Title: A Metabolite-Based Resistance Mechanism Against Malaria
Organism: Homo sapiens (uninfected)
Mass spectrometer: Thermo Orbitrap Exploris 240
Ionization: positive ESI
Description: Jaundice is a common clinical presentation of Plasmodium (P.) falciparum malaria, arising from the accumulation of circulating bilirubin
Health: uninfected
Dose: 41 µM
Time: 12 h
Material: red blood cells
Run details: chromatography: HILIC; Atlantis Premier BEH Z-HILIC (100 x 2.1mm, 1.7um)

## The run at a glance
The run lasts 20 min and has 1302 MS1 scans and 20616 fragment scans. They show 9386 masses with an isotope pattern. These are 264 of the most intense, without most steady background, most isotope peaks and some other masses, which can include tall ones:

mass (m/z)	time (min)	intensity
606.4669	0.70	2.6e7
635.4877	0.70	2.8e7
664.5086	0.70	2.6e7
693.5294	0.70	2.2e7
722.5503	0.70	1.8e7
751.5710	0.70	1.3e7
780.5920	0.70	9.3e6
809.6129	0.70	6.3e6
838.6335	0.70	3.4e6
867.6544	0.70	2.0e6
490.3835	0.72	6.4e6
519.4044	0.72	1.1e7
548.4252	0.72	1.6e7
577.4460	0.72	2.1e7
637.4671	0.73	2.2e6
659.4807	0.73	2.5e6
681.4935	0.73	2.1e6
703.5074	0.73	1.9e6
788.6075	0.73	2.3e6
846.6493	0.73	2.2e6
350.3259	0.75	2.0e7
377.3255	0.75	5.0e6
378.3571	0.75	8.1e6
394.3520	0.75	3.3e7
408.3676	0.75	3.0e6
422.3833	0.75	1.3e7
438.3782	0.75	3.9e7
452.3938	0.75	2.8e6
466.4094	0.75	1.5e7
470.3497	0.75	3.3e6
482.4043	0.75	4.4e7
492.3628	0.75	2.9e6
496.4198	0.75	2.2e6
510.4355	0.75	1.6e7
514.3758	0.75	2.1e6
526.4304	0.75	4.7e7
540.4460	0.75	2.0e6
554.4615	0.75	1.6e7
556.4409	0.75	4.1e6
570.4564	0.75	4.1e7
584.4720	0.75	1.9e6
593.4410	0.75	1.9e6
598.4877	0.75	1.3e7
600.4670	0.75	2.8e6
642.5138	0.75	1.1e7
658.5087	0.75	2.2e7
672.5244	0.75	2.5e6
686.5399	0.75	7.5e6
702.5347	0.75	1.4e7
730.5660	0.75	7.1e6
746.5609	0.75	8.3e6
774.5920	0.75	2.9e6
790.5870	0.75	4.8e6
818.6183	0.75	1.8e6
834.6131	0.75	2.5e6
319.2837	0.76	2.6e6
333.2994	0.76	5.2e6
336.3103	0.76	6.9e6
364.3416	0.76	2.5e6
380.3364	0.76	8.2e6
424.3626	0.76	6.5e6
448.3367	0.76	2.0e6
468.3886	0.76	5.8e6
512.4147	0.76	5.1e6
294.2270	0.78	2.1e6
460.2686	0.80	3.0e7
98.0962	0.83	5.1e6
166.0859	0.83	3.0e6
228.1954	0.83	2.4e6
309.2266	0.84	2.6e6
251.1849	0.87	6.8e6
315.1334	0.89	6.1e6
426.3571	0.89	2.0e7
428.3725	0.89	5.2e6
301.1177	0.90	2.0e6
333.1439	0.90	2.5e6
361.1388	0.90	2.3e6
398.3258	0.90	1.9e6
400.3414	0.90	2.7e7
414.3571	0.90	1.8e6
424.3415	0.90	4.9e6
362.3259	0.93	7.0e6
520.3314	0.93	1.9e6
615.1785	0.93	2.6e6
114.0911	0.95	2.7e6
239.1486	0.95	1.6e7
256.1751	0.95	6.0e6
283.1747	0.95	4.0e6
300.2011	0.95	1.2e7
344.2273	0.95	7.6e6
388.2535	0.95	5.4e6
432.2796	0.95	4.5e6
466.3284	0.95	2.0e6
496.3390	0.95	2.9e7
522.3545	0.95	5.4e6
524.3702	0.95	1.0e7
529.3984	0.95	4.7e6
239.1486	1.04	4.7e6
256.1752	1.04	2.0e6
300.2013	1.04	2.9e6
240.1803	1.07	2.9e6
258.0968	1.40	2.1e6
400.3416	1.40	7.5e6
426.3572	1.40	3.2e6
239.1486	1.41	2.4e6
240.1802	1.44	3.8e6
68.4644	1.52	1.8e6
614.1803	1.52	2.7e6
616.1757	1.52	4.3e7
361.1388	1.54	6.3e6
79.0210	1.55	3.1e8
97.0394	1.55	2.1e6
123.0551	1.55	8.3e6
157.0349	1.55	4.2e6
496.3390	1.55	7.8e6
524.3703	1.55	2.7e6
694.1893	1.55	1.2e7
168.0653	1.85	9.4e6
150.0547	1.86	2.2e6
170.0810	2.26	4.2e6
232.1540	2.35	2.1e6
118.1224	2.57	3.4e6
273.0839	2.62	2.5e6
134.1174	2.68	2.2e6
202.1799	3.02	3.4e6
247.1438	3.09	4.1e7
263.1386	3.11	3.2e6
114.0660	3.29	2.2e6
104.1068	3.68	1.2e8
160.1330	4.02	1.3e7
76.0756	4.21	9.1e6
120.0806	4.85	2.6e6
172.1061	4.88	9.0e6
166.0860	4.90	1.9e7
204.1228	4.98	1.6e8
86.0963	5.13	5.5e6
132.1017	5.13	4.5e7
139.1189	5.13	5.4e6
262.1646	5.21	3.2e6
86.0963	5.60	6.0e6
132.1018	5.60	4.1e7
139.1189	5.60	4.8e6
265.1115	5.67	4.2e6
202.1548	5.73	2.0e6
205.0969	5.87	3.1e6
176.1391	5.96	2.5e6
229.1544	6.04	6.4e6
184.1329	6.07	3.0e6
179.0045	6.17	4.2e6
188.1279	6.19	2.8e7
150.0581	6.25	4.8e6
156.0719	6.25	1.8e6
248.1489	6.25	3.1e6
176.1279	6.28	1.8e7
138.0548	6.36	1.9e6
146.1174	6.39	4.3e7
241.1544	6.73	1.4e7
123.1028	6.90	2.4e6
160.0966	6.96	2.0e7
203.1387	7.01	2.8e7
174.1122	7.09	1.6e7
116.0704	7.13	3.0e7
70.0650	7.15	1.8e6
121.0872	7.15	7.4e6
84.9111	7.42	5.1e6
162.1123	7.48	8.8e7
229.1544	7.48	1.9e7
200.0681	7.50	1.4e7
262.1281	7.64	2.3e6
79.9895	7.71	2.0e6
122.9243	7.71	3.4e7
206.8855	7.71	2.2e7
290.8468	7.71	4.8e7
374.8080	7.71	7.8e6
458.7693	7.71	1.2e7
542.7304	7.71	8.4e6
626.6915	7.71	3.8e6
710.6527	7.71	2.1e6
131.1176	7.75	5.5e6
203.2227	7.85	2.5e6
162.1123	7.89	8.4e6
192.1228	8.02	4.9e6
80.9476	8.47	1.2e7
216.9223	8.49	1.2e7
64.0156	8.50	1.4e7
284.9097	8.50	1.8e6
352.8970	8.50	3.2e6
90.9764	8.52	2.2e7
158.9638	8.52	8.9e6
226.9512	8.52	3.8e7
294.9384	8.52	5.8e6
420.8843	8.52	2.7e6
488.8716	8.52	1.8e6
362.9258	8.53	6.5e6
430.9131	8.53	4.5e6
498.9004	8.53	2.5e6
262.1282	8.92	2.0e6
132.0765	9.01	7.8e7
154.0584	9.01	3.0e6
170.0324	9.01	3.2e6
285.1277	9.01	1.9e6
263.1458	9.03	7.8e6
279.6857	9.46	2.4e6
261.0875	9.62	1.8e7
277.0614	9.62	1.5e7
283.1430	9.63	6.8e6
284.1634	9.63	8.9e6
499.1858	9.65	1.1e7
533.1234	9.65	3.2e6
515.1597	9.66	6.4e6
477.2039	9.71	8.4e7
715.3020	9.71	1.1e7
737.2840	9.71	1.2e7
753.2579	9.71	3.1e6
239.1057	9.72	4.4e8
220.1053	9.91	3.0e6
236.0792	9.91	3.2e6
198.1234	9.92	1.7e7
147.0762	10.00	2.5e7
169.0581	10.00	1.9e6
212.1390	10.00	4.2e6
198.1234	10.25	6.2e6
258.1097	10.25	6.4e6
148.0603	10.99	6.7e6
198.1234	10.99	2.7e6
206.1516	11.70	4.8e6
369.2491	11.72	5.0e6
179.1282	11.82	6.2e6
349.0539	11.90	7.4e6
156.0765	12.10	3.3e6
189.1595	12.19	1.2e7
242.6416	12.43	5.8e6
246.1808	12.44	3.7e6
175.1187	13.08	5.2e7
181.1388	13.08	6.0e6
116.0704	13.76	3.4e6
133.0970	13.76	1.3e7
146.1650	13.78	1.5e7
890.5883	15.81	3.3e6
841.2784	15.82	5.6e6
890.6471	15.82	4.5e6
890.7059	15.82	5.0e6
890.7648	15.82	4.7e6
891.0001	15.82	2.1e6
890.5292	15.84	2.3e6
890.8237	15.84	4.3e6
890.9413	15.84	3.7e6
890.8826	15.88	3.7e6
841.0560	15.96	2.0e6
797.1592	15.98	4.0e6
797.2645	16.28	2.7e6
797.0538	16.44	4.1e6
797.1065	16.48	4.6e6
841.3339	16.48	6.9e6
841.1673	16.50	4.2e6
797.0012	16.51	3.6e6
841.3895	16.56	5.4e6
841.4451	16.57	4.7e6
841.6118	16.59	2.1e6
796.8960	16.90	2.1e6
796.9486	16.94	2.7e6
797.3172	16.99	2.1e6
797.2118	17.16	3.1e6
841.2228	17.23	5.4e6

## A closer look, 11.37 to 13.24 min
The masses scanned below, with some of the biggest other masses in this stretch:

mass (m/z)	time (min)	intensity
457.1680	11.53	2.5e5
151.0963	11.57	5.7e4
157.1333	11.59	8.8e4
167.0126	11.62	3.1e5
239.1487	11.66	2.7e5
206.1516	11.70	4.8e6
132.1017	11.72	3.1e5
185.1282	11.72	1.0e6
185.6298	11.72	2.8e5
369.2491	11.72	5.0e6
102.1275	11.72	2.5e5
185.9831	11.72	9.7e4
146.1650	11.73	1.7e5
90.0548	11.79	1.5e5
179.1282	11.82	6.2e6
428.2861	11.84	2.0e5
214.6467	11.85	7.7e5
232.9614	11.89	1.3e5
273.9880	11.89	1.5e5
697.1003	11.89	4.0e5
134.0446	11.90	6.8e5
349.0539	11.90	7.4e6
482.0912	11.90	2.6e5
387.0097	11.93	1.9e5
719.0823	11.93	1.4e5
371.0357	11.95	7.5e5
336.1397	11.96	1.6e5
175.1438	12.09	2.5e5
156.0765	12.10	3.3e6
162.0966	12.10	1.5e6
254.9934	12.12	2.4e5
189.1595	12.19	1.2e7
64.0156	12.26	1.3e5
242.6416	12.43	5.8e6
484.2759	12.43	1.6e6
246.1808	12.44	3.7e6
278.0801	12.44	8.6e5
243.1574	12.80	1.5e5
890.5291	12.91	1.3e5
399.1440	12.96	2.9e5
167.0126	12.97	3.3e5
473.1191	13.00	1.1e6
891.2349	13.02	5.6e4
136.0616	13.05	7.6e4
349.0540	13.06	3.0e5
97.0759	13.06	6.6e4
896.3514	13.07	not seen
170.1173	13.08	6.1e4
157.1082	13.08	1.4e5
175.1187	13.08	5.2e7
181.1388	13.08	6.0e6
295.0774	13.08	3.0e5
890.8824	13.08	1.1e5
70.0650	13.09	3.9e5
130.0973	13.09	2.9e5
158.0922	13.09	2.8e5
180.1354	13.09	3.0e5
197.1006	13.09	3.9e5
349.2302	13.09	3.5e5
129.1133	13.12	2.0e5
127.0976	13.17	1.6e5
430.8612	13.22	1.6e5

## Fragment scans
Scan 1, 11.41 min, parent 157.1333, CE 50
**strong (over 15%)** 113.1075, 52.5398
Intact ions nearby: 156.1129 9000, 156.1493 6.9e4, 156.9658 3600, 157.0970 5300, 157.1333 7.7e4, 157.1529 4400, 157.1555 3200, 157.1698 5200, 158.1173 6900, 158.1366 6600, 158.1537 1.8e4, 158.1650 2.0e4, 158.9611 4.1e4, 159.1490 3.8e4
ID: Ion formula C8H17N2O+; adduct and structure open. This scan alone may not settle the call. Confidence 0.94.
Annotated peaks: 113.1075: C6H13N2+ (loss of C2H4O)

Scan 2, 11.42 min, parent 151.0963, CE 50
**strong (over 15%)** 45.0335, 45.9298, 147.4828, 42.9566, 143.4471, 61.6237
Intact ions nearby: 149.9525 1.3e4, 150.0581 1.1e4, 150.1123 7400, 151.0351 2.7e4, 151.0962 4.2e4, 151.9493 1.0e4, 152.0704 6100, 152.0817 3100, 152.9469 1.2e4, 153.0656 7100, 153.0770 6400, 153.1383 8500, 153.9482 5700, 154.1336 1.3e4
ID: Ion C6H15O4+, likely [M+H]+ of C6H14O4; structure open. Some main peaks are unassigned, so the spectrum may be mixed.

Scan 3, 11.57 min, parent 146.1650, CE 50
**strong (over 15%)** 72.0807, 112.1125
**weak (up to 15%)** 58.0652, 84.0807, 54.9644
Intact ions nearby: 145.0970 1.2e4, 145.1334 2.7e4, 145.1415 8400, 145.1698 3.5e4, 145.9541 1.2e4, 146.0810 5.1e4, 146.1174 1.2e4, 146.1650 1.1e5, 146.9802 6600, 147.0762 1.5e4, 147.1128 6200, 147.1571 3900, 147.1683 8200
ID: Likely spermidine, NCCCCNCCCN or a close isomer (C7H19N3, [M+H]+). Confidence 0.84.
Annotated peaks: 58.0652: C3H8N+ (loss of C4H12N2) | 72.0807: C4H10N+ (loss of C3H10N2)
Chance of each structure for C7H19N3 [M+H]+: spermidine, NCCCCNCCCN 49% | something else 51%

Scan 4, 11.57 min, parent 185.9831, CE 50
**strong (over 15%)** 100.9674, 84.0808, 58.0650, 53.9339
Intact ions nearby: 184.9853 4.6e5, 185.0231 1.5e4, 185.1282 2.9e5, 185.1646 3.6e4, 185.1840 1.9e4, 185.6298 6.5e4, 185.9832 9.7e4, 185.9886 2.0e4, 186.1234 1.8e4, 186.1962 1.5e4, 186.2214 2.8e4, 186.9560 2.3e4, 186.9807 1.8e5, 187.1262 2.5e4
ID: Likely inorganic or metal-containing ion. This scan alone may not settle the call. Confidence 0.78. The spectrum may be mixed.

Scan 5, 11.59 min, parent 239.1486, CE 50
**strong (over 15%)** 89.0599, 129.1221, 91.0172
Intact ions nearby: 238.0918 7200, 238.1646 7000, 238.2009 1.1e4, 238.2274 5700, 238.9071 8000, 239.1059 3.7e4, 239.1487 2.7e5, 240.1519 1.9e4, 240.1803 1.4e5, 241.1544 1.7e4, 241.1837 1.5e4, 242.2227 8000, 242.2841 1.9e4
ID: Ion C10H23O6+, likely [M+H]+ of C10H22O6; structure open. Confidence 0.72.
Annotated peaks: 89.0599: C4H9O2+
Chance of each structure for C10H22O6 [M+H]+: pentaethylene glycol, OCCOCCOCCOCCOCCO 48% | something else 52%

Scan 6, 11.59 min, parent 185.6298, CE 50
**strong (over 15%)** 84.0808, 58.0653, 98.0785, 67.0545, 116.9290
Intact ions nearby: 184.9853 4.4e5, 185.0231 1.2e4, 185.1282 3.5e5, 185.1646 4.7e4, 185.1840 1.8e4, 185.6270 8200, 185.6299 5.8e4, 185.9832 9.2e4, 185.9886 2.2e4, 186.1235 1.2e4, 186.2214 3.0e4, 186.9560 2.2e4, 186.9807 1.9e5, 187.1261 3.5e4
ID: Unassigned. The spectrum may be mixed.

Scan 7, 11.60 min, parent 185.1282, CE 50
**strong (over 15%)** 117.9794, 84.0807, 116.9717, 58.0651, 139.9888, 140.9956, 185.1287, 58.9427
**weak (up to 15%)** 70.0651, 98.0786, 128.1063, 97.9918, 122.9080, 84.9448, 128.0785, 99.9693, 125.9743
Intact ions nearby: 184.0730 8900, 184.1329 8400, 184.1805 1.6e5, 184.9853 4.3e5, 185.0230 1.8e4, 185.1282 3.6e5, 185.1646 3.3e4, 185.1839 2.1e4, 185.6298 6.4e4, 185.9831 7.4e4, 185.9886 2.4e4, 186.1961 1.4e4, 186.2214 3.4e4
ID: Likely multiply charged ion. This ion alone may not settle the call. Confidence 0.90. The spectrum may be mixed.

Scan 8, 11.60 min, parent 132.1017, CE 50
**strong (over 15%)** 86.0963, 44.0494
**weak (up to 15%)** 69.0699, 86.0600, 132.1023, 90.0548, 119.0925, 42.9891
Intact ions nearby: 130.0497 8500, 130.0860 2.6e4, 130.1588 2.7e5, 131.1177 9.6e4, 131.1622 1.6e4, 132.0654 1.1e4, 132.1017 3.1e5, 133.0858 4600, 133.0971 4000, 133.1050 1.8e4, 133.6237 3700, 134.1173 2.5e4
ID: Likely Leucine, CC(C)CC(N)C(=O)O or a close isomer (C6H13NO2, [M+H]+). Confidence 0.82. Likely class: Carboxylic acids and derivatives.
Annotated peaks: 44.0494: C2H6N+ (loss of C4H8O2) | 69.0699: C5H9+ (loss of CH5NO2) | 86.0600: C4H8NO+ (loss of C2H6O) | 86.0963: C5H12N+ (loss of CH2O2) | 90.0548: C3H8NO2+ (loss of C3H6) | 132.1023: C6H14NO2+ (precursor)

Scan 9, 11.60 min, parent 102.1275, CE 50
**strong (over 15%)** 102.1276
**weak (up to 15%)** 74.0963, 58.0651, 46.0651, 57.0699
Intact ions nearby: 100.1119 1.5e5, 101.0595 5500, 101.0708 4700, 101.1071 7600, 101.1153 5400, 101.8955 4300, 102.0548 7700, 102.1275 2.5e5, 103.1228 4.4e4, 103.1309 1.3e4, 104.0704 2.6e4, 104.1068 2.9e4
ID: Likely Triethylamine, CCN(CC)CC (C6H15N, [M+H]+). Confidence 0.71.
Annotated peaks: 46.0651: C2H8N+ (loss of C4H8) | 57.0699: C4H9+ (loss of C2H7N) | 58.0651: C3H8N+ (loss of C3H8) | 74.0963: C4H12N+ (loss of C2H4) | 102.1276: C6H16N+ (precursor)
Chance of each structure for C6H15N [M+H]+: Triethylamine, CCN(CC)CC 71% | something else 29%

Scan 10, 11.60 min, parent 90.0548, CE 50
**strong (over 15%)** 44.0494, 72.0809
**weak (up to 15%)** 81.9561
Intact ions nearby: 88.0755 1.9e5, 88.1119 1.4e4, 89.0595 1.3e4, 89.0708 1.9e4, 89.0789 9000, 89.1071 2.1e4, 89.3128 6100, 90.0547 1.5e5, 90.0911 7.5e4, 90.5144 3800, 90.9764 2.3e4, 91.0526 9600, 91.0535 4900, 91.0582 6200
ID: Ion C3H8NO2+, likely [M+H]+ of C3H7NO2; structure open. Confidence 0.76.
Annotated peaks: 44.0494: C2H6N+ (loss of CH2O2)
Chance of each structure for C3H7NO2 [M+H]+: Sarcosine, CNCC(=O)O 14% | Alanine, CC(N)C(=O)O 3% | beta-Alanine, NCCC(=O)O 3% | something else 80%

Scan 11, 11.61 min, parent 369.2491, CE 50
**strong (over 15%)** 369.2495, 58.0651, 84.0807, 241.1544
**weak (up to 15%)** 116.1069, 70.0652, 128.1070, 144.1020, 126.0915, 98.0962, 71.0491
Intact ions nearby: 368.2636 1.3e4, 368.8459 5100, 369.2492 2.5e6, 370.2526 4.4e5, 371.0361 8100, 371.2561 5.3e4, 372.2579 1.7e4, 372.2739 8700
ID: Tentative composition C18H33N4O4+. Confidence 0.77.
Annotated peaks: 58.0651: C3H8N+ | 70.0652: C4H8N+ | 71.0491: C4H7O+ | 84.0807: C5H10N+ | 98.0962: C6H12N+ | 116.1069: C6H14NO+ | 126.0915: C7H12NO+ | 128.1070: C7H14NO+ | 144.1020: C7H14NO2+ | 241.1544: C12H21N2O3+ | 369.2495: C18H33N4O4+ (precursor)

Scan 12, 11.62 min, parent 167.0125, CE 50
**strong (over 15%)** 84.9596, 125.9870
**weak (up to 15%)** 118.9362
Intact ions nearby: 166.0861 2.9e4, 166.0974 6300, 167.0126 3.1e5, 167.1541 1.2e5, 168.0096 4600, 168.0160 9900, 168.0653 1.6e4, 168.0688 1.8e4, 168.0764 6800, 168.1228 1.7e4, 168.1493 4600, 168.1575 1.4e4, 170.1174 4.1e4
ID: Likely calcium adduct ion: CaC5H7N2O2+. This scan alone may not settle the call. Confidence 0.87.

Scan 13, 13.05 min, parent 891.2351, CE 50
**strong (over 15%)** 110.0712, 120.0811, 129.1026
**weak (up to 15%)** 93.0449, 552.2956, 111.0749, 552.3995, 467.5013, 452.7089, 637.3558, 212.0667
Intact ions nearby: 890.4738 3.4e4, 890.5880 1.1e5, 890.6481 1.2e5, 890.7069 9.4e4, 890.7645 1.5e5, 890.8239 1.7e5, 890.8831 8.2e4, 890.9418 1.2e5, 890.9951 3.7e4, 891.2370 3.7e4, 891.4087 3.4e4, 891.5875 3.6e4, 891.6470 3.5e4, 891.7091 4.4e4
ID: Fragments with one fitting formula: 129.1026 C6H13N2O+, 120.0811 C8H10N+, 110.0712 C5H8N3+, 93.0449 C5H5N2+. Commonly read as 120.0811 (phenylalanine immonium), 110.0712 (histidine immonium), though other structures fit. The spectrum may be mixed.

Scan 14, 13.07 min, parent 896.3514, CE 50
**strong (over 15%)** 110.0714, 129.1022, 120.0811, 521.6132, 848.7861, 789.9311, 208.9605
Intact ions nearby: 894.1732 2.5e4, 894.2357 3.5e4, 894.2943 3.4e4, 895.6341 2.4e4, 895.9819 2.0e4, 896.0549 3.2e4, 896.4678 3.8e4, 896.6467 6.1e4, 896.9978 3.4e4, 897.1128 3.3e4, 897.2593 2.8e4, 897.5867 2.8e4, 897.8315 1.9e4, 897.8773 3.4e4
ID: Fragments with one fitting formula: 129.1022 C6H13N2O+, 120.0811 C8H10N+, 110.0714 C5H8N3+. Commonly read as 120.0811 (phenylalanine immonium), 110.0714 (histidine immonium), though other structures fit.

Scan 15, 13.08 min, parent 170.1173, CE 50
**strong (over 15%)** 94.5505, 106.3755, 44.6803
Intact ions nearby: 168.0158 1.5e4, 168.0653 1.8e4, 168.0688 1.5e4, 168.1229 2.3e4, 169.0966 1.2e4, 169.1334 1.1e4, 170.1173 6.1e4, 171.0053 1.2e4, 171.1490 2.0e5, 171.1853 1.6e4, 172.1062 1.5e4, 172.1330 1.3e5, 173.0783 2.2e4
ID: Ion formula C9H16NO2+; adduct and structure open. This scan alone may not settle the call. Some main peaks are unassigned, so the spectrum may be mixed.

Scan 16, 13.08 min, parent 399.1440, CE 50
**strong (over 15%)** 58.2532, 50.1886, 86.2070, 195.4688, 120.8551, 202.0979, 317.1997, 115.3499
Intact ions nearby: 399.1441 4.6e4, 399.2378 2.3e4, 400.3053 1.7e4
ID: Ion formula C15H23N6O5S+; adduct and structure open. This scan alone may not settle the call. Some main peaks are unassigned, so the spectrum may be mixed.

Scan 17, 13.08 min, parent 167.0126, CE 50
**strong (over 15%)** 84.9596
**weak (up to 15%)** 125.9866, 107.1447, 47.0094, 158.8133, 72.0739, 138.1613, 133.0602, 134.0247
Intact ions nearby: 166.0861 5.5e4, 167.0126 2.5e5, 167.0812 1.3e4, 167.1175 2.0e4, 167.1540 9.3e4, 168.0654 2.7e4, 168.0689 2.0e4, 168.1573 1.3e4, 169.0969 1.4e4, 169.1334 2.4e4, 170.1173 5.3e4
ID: Likely inorganic or metal-containing ion. This scan alone may not settle the call. Confidence 0.78.

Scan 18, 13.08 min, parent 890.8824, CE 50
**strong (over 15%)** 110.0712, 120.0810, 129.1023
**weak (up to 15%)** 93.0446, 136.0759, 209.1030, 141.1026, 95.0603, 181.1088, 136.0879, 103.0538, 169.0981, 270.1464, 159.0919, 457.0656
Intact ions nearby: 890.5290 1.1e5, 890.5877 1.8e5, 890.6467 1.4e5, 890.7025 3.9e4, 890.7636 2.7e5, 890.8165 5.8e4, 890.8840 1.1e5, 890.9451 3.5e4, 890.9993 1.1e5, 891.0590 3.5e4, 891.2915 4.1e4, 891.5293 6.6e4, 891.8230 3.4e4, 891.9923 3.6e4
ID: Fragments with one fitting formula: 141.1026 C7H13N2O+, 136.0759 C8H10NO+, 129.1023 C6H13N2O+, 120.0810 C8H10N+, 110.0712 C5H8N3+, 103.0538 C8H7+, 95.0603 C5H7N2+, 93.0446 C5H5N2+. Commonly read as 120.0810 (phenylalanine immonium), 110.0712 (histidine immonium), though other structures fit. The spectrum may be mixed.

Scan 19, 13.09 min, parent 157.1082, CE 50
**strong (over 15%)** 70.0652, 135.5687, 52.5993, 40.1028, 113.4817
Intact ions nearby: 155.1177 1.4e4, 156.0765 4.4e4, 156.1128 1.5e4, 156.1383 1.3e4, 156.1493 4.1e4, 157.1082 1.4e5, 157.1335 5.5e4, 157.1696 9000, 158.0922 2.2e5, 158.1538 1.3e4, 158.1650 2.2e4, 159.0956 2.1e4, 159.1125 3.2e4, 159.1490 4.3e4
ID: Ion C6H13N4O+, likely [M+H]+ of C6H12N4O; structure open. This scan alone may not settle the call. Confidence 0.74.
Annotated peaks: 70.0652: C4H8N+ (loss of C2H5N3O)
Chance of each structure for C6H14N4O2 [M+H-H2O]+: Arginine, NC(N)=NCCCC(N)C(=O)O 10% | something else 90%

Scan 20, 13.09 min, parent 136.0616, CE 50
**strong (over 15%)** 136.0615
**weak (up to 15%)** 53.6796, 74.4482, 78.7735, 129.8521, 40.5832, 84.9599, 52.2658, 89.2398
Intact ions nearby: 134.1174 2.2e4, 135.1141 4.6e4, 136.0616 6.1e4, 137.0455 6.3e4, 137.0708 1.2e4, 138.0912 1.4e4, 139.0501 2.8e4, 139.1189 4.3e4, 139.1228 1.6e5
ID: Ion formula C5H6N5+; adduct and structure open. This scan alone may not settle the call.

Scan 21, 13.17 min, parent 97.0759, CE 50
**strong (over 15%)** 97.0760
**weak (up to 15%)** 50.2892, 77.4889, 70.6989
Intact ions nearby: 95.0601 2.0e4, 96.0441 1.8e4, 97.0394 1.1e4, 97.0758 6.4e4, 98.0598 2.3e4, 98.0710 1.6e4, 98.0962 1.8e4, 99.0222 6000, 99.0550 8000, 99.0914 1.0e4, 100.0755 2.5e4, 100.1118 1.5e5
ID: Ion formula C5H9N2+; adduct and structure open. This scan alone may not settle the call.

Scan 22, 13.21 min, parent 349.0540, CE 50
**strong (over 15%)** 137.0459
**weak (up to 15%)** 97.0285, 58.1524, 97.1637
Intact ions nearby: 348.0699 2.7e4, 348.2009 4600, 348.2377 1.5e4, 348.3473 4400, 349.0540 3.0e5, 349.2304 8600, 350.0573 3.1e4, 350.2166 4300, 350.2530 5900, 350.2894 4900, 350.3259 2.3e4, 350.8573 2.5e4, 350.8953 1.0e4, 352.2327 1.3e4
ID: Likely Inosine-5'-monophosphate, O=c1nc[nH]c2c1ncn2C1OC(COP(=O)(O)O)C(O)C1O (C10H13N4O8P, [M+H]+). Confidence 0.88.
Annotated peaks: 97.0285: C5H5O2+ | 137.0459: C5H5N4O+ (*n1cnc2c(=O)nc[nH]c21)
Chance of each structure for C10H13N4O8P [M+H]+: Inosine-5'-monophosphate, O=c1nc[nH]c2c1ncn2C1OC(COP(=O)(O)O)C(O)C1O 88% | something else 12%

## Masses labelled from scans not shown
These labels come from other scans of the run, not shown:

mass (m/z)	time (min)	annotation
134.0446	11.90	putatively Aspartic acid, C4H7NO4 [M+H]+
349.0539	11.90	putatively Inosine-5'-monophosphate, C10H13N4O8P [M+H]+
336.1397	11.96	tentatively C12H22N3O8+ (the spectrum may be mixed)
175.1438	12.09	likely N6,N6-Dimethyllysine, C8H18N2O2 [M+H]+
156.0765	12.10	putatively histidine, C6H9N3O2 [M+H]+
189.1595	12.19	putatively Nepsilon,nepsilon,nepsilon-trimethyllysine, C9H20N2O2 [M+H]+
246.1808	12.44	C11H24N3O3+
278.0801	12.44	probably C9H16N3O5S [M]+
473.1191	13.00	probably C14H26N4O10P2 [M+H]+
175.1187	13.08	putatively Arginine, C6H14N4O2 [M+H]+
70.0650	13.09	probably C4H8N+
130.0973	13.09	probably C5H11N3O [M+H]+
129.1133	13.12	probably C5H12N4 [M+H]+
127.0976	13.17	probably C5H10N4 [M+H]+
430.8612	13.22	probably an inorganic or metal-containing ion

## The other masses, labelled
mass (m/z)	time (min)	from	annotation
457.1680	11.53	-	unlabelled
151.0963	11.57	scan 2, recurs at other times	probably C6H14O4 [M+H]+ (the spectrum may be mixed) (perhaps background, or a peak's tail)
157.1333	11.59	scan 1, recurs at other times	probably C8H17N2O+ (perhaps background, or a peak's tail)
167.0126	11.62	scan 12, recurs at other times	probably a calcium adduct ion (perhaps background, or a peak's tail)
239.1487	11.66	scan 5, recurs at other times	probably C10H22O6 [M+H]+ (perhaps background, or a peak's tail)
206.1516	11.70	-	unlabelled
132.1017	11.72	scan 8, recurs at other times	likely Leucine or an isomer, C6H13NO2 [M+H]+ (perhaps background, or a peak's tail)
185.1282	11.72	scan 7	probably a multiply charged ion
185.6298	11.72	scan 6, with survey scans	probably an isotope peak of 185.1282
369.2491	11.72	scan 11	tentatively C18H33N4O4+
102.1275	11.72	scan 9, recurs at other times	likely Triethylamine, C6H15N [M+H]+, usually a lab contaminant (perhaps background, or a peak's tail)
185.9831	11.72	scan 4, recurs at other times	probably an inorganic or metal-containing ion (perhaps background, or a peak's tail)
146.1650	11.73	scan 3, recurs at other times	likely spermidine or an isomer, C7H19N3 [M+H]+ (perhaps background, or a peak's tail)
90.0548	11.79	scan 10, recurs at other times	probably C3H7NO2 [M+H]+ (perhaps background, or a peak's tail)
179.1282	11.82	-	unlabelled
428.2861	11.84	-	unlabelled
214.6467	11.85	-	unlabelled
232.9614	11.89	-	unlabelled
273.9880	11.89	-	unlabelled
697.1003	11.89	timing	probably [2M+H]+ of the molecule that gives 349.0539 (putatively Inosine-5'-monophosphate)
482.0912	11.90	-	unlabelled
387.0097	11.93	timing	probably [M+K]+ of the molecule that gives 349.0539 (putatively Inosine-5'-monophosphate)
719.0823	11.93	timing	probably [2M+Na]+ of the molecule that gives 349.0539 (putatively Inosine-5'-monophosphate)
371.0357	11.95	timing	probably [M+Na]+ of the molecule that gives 349.0539 (putatively Inosine-5'-monophosphate)
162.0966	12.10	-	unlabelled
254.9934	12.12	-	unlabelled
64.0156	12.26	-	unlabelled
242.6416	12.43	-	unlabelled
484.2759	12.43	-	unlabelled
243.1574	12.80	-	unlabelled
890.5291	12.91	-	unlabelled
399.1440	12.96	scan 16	probably C15H23N6O5S+ (the spectrum may be mixed)
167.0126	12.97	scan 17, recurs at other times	probably an inorganic or metal-containing ion (perhaps background, or a peak's tail)
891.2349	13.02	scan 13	unlabelled
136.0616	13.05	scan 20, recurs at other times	probably C5H6N5+ (perhaps background, or a peak's tail)
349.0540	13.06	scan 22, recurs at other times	likely Inosine-5'-monophosphate, C10H13N4O8P [M+H]+ (perhaps background, or a peak's tail)
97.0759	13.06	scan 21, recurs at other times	probably C5H9N2+ (perhaps background, or a peak's tail)
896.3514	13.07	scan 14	unlabelled
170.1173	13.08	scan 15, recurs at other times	probably C9H16NO2+ (the spectrum may be mixed) (perhaps background, or a peak's tail)
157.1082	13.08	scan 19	probably C6H12N4O [M+H]+
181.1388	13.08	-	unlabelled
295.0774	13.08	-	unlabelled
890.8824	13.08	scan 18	unlabelled
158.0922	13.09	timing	probably [M+H-NH3]+ of the molecule that gives 175.1187 (putatively Arginine)
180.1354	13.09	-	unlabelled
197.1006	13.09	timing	probably [M+Na]+ of the molecule that gives 175.1187 (putatively Arginine)
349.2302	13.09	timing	probably [2M+H]+ of the molecule that gives 175.1187 (putatively Arginine)

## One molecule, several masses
- At 11.90 min, 5 masses probably come from one molecule, putatively Inosine-5'-monophosphate (C10H13N4O8P): 349.0539 [M+H]+, 371.0357 [M+Na]+, 387.0097 [M+K]+, 697.1003 [2M+H]+ and 719.0823 [2M+Na]+.
- At 13.08 min, 4 masses probably come from one molecule, putatively Arginine (C6H14N4O2): 175.1187 [M+H]+, 197.1006 [M+Na]+, 349.2302 [2M+H]+ and 158.0922 [M+H-NH3]+.